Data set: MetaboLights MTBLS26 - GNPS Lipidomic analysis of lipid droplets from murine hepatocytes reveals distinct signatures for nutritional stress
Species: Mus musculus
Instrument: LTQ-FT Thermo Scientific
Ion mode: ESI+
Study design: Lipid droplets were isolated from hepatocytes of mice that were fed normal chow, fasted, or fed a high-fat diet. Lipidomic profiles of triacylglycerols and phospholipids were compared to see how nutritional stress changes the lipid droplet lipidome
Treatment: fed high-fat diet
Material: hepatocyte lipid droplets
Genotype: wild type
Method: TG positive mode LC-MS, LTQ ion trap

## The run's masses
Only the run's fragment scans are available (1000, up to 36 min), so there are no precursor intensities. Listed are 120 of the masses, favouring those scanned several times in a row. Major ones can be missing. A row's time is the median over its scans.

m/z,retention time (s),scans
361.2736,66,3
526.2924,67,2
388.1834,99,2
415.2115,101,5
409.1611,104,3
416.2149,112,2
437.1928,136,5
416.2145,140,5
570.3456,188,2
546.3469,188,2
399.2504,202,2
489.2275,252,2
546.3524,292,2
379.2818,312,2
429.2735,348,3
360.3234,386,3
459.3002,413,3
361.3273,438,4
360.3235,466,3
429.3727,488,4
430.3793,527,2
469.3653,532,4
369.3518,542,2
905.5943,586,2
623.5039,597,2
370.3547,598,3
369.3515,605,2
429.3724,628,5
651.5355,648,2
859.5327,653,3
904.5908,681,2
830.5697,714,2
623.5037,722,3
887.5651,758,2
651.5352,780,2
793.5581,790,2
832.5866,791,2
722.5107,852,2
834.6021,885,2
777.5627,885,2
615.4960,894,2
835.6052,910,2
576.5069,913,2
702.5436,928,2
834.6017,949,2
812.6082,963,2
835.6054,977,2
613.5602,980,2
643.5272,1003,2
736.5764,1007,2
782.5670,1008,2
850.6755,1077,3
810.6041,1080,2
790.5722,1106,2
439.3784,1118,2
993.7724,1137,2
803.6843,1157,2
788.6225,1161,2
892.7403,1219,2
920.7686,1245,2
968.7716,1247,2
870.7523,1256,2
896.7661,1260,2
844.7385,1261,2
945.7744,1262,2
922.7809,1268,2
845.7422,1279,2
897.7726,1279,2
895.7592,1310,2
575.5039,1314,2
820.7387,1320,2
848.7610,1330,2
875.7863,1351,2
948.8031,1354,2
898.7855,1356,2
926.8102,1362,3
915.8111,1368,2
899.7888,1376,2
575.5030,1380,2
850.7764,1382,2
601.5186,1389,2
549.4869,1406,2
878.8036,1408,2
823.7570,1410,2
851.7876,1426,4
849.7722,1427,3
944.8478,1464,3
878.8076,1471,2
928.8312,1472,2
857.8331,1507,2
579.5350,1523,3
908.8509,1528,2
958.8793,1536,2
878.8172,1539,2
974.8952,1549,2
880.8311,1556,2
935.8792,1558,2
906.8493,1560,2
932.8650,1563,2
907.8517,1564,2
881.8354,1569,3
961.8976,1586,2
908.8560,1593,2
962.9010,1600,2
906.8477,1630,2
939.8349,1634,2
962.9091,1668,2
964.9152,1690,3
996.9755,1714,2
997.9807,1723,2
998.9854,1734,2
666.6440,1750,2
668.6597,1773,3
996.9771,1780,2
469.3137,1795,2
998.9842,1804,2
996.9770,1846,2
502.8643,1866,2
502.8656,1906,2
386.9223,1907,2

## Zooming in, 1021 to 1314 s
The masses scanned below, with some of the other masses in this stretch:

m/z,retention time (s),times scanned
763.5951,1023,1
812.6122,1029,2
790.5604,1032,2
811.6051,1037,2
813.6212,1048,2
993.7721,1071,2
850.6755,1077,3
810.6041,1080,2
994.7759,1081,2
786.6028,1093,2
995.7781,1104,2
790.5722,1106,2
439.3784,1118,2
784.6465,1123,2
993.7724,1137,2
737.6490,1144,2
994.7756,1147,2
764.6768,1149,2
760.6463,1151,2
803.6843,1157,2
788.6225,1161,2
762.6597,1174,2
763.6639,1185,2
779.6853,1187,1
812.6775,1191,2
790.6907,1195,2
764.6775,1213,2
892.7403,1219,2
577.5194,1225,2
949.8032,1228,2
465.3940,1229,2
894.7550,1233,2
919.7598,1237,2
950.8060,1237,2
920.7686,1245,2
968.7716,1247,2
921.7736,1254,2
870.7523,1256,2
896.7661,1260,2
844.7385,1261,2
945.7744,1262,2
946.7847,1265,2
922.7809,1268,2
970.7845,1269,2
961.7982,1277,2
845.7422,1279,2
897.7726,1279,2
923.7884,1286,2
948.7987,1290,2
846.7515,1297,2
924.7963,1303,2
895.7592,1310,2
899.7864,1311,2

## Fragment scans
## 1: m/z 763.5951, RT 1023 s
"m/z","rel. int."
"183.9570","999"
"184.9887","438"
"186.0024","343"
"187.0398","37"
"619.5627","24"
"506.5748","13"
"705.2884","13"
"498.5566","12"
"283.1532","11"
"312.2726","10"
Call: Tentatively the lipid PC 33:1 (C41H80NO8P, [M+NH4]+).

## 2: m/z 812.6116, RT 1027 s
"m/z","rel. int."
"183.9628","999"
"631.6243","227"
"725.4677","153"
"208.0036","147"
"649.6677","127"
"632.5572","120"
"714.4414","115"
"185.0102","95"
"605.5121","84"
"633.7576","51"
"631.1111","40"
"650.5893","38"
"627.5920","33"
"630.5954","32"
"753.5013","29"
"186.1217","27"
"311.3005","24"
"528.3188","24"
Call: Tentatively the lipid PC 38:4 (C46H84NO8P, [M+H]+). The selected precursor is its M+2 isotope peak.

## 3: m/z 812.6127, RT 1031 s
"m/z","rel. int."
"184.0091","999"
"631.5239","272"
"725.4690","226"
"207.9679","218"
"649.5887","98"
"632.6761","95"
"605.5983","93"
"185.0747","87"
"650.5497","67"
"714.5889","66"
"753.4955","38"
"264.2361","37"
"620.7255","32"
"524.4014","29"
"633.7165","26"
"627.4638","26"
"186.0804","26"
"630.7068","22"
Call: Tentative composition C46H87NO8P+. A better scan would help confirm this.

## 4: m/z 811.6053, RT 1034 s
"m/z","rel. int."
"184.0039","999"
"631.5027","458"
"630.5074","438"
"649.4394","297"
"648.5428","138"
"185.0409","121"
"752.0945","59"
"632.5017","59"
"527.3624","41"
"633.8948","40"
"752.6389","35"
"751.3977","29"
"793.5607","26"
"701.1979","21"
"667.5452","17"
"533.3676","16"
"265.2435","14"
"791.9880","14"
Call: Tentatively the lipid PC 38:4 (C46H84NO8P, [M+H]+). The selected precursor is its M+1 isotope peak.

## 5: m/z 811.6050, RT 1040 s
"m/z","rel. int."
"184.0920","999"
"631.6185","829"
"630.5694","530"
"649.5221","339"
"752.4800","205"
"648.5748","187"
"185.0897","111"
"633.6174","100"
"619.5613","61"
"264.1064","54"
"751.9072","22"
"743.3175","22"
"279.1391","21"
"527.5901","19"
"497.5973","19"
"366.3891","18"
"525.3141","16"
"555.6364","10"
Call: Tentative composition C46H85NO8P+. The selected precursor is its M+1 isotope peak.

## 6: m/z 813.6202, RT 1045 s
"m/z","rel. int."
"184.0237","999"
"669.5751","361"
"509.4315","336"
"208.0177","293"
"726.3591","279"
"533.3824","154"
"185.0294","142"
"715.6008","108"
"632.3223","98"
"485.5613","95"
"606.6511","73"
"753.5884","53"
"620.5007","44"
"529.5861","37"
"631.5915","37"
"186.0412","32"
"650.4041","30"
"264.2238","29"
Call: Tentative composition C46H87NO8P+. The selected precursor is its M+1 isotope peak.

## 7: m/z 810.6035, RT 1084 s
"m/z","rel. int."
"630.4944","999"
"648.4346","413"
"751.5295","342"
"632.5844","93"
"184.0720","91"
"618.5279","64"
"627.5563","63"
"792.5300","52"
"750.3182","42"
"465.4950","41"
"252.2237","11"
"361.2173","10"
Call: Fragment formulas: 751.5295 C43H76O8P+, 184.0720 C5H15NO4P+. Tentative composition C46H85NO8P+.

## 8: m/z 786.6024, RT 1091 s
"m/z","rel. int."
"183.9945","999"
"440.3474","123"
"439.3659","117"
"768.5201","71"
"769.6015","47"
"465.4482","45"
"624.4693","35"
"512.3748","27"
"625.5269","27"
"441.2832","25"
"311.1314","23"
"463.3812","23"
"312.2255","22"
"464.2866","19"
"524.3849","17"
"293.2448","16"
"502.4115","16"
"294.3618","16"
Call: Tentative composition C44H85NO8P+.

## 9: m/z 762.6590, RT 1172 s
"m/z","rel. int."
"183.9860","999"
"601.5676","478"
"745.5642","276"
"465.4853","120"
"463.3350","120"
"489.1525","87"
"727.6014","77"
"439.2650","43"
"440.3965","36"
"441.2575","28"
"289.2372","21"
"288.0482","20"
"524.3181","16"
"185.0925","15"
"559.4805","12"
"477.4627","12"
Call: Tentative composition C47H88NO6+. A better scan would help confirm this.

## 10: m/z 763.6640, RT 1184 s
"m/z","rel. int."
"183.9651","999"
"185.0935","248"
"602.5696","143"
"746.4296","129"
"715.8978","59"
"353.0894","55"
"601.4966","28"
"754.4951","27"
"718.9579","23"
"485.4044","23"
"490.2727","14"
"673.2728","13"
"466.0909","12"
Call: Tentative composition C47H88NO6+. The selected precursor is its M+1 isotope peak.

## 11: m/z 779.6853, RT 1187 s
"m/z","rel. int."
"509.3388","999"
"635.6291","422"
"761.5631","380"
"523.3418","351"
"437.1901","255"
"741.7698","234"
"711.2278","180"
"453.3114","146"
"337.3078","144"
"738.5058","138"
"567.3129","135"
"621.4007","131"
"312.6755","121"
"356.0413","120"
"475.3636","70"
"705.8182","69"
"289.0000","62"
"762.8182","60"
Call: Tentative composition C47H91N2O6+. Another ion of the same compound would help confirm this. Some main peaks are unassigned, so the spectrum may be mixed.

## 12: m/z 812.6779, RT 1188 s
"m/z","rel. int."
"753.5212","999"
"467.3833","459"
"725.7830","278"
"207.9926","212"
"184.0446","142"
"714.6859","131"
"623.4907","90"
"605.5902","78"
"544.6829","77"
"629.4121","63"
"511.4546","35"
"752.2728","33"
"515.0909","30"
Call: Tentative composition C51H90NO6+. A better scan would help confirm this. Some main peaks are unassigned, so the spectrum may be mixed.

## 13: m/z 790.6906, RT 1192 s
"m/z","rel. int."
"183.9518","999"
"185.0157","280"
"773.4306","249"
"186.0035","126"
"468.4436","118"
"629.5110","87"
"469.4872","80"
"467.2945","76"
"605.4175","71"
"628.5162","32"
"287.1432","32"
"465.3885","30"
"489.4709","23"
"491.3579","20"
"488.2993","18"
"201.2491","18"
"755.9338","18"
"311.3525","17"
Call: Tentative composition C49H92NO6+. A better scan would help confirm this. Some main peaks are unassigned, so the spectrum may be mixed.

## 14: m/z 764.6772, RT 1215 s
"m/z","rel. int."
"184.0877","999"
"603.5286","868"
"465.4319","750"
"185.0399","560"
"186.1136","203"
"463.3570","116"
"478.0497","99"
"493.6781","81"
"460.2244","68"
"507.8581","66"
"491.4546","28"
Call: Tentative composition C47H90NO6+.

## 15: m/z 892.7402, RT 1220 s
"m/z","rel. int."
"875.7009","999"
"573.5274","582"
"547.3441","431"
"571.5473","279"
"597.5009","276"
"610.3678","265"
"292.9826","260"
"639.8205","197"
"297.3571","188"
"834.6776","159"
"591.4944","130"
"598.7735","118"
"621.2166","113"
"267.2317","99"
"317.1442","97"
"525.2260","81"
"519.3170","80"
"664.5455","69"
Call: Assigned product ions: 591.4944 C37H67O5+, 573.5274 C38H69O3+, 571.5473 C39H71O2+, 267.2317 C17H31O2+. Tentative composition C57H98NO6+.

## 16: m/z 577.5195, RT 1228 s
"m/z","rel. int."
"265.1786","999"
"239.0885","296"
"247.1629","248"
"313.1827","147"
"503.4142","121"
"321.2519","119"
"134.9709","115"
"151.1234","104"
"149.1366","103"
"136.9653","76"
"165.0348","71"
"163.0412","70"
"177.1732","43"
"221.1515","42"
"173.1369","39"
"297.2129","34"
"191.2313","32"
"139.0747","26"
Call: Tentative composition C37H69O4+.

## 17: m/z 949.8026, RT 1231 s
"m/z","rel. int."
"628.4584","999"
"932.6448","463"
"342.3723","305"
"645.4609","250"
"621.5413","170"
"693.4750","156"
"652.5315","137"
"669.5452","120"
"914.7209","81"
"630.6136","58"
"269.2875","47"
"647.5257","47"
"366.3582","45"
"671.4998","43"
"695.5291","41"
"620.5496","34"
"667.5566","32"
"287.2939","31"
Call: Peaks explained: 671.4998 C45H67O4+, 621.5413 C46H69+. Tentative composition C65H105O4+. Some main peaks are unassigned, so the spectrum may be mixed.

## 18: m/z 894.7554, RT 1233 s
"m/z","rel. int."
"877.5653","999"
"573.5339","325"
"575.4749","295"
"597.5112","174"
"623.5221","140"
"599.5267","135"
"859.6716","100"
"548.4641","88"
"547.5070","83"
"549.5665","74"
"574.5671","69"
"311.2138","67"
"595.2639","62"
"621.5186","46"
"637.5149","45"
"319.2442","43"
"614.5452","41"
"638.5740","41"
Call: Tentative composition C57H100NO6+. Some main peaks are unassigned, so the spectrum may be mixed.

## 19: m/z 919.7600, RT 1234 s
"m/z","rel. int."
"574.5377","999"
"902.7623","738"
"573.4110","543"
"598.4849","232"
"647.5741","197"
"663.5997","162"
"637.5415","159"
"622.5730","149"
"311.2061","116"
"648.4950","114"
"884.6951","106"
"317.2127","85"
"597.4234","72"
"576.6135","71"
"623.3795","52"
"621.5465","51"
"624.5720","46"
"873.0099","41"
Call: Tentative composition C59H100NO6+. The selected precursor is its M+1 isotope peak.

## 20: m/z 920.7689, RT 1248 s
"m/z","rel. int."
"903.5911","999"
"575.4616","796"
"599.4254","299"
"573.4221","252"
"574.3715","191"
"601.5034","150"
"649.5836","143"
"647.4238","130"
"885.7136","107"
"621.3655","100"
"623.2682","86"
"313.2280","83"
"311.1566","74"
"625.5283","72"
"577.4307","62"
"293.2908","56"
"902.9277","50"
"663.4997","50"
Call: Assigned product ions: 663.4997 C43H67O5+, 601.5034 C42H65O2+, 599.4254 C37H59O6+, 577.4307 C38H57O4+, 575.4616 C36H63O5+. Tentative composition C59H102NO6+. Some main peaks are unassigned, so the spectrum may be mixed.

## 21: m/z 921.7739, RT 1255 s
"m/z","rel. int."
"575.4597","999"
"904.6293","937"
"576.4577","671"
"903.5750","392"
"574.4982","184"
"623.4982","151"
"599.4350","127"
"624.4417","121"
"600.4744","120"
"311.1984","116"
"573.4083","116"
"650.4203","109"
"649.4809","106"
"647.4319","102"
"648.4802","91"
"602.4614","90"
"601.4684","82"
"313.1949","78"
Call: Tentative composition C59H102NO6+. The selected precursor is its M+1 isotope peak.

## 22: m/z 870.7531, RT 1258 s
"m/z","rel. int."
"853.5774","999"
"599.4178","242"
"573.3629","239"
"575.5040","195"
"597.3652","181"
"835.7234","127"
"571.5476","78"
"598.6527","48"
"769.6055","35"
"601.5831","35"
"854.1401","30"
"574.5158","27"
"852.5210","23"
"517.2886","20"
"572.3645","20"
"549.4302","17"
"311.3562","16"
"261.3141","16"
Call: Peaks explained: 835.7234 C55H95O5+, 575.5040 C37H67O4+. Tentative composition C55H100NO6+. Some main peaks are unassigned, so the spectrum may be mixed.

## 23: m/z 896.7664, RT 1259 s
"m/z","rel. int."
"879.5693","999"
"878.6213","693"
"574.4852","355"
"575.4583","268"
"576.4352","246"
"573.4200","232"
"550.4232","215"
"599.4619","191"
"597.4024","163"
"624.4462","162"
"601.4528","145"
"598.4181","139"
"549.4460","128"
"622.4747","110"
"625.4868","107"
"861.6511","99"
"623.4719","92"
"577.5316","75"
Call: Tentative composition C57H102NO6+. A better scan would help confirm this. Some main peaks are unassigned, so the spectrum may be mixed.

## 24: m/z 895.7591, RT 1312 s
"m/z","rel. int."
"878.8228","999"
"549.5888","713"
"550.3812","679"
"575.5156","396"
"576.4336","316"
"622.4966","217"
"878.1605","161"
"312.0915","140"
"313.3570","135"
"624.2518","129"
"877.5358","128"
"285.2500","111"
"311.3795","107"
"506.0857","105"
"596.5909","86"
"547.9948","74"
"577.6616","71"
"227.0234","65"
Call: Tentative composition C57H100NO6+. The selected precursor is its M+1 isotope peak.

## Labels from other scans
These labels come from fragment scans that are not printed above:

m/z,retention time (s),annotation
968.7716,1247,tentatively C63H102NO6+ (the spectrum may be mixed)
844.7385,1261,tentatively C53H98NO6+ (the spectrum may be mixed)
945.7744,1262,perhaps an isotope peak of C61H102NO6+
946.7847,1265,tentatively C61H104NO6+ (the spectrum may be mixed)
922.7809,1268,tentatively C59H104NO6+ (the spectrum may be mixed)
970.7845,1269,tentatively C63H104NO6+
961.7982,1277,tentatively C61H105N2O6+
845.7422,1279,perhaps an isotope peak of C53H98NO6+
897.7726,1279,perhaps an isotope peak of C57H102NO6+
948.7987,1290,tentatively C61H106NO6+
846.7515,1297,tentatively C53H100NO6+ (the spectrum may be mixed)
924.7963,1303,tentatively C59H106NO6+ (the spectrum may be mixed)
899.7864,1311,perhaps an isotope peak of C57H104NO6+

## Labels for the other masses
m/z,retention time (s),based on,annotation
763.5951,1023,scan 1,"tentatively PC 33:1, C41H80NO8P [M+NH4]+"
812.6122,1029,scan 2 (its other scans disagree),perhaps an isotope peak of C46H85NO8P+
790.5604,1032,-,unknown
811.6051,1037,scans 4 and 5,perhaps an isotope peak of C46H85NO8P+
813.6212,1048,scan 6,perhaps an isotope peak of C46H87NO8P+
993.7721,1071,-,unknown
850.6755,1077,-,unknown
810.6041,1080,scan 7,tentatively C46H85NO8P+
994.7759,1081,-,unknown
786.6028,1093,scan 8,tentatively C44H85NO8P+
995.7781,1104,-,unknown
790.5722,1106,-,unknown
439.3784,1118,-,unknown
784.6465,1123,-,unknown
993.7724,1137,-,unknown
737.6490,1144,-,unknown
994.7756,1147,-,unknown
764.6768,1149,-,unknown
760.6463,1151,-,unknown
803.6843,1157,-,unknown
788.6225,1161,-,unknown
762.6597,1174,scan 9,tentatively C47H88NO6+
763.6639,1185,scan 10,perhaps an isotope peak of C47H88NO6+
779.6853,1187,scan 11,tentatively C47H91N2O6+ (the spectrum may be mixed)
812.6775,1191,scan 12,tentatively C51H90NO6+ (the spectrum may be mixed)
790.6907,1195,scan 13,tentatively C49H92NO6+ (the spectrum may be mixed)
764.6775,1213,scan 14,tentatively C47H90NO6+
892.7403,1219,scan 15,tentatively C57H98NO6+
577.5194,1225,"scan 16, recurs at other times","tentatively C37H69O4+ (perhaps background, or a peak's tail)"
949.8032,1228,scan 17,tentatively C65H105O4+ (the spectrum may be mixed)
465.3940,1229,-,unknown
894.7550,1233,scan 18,tentatively C57H100NO6+ (the spectrum may be mixed)
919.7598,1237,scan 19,perhaps an isotope peak of C59H100NO6+
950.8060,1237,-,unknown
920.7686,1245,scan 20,tentatively C59H102NO6+ (the spectrum may be mixed)
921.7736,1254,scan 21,perhaps an isotope peak of C59H102NO6+
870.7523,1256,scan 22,tentatively C55H100NO6+ (the spectrum may be mixed)
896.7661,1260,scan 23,tentatively C57H102NO6+ (the spectrum may be mixed)
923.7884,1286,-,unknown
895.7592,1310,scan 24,perhaps an isotope peak of C57H100NO6+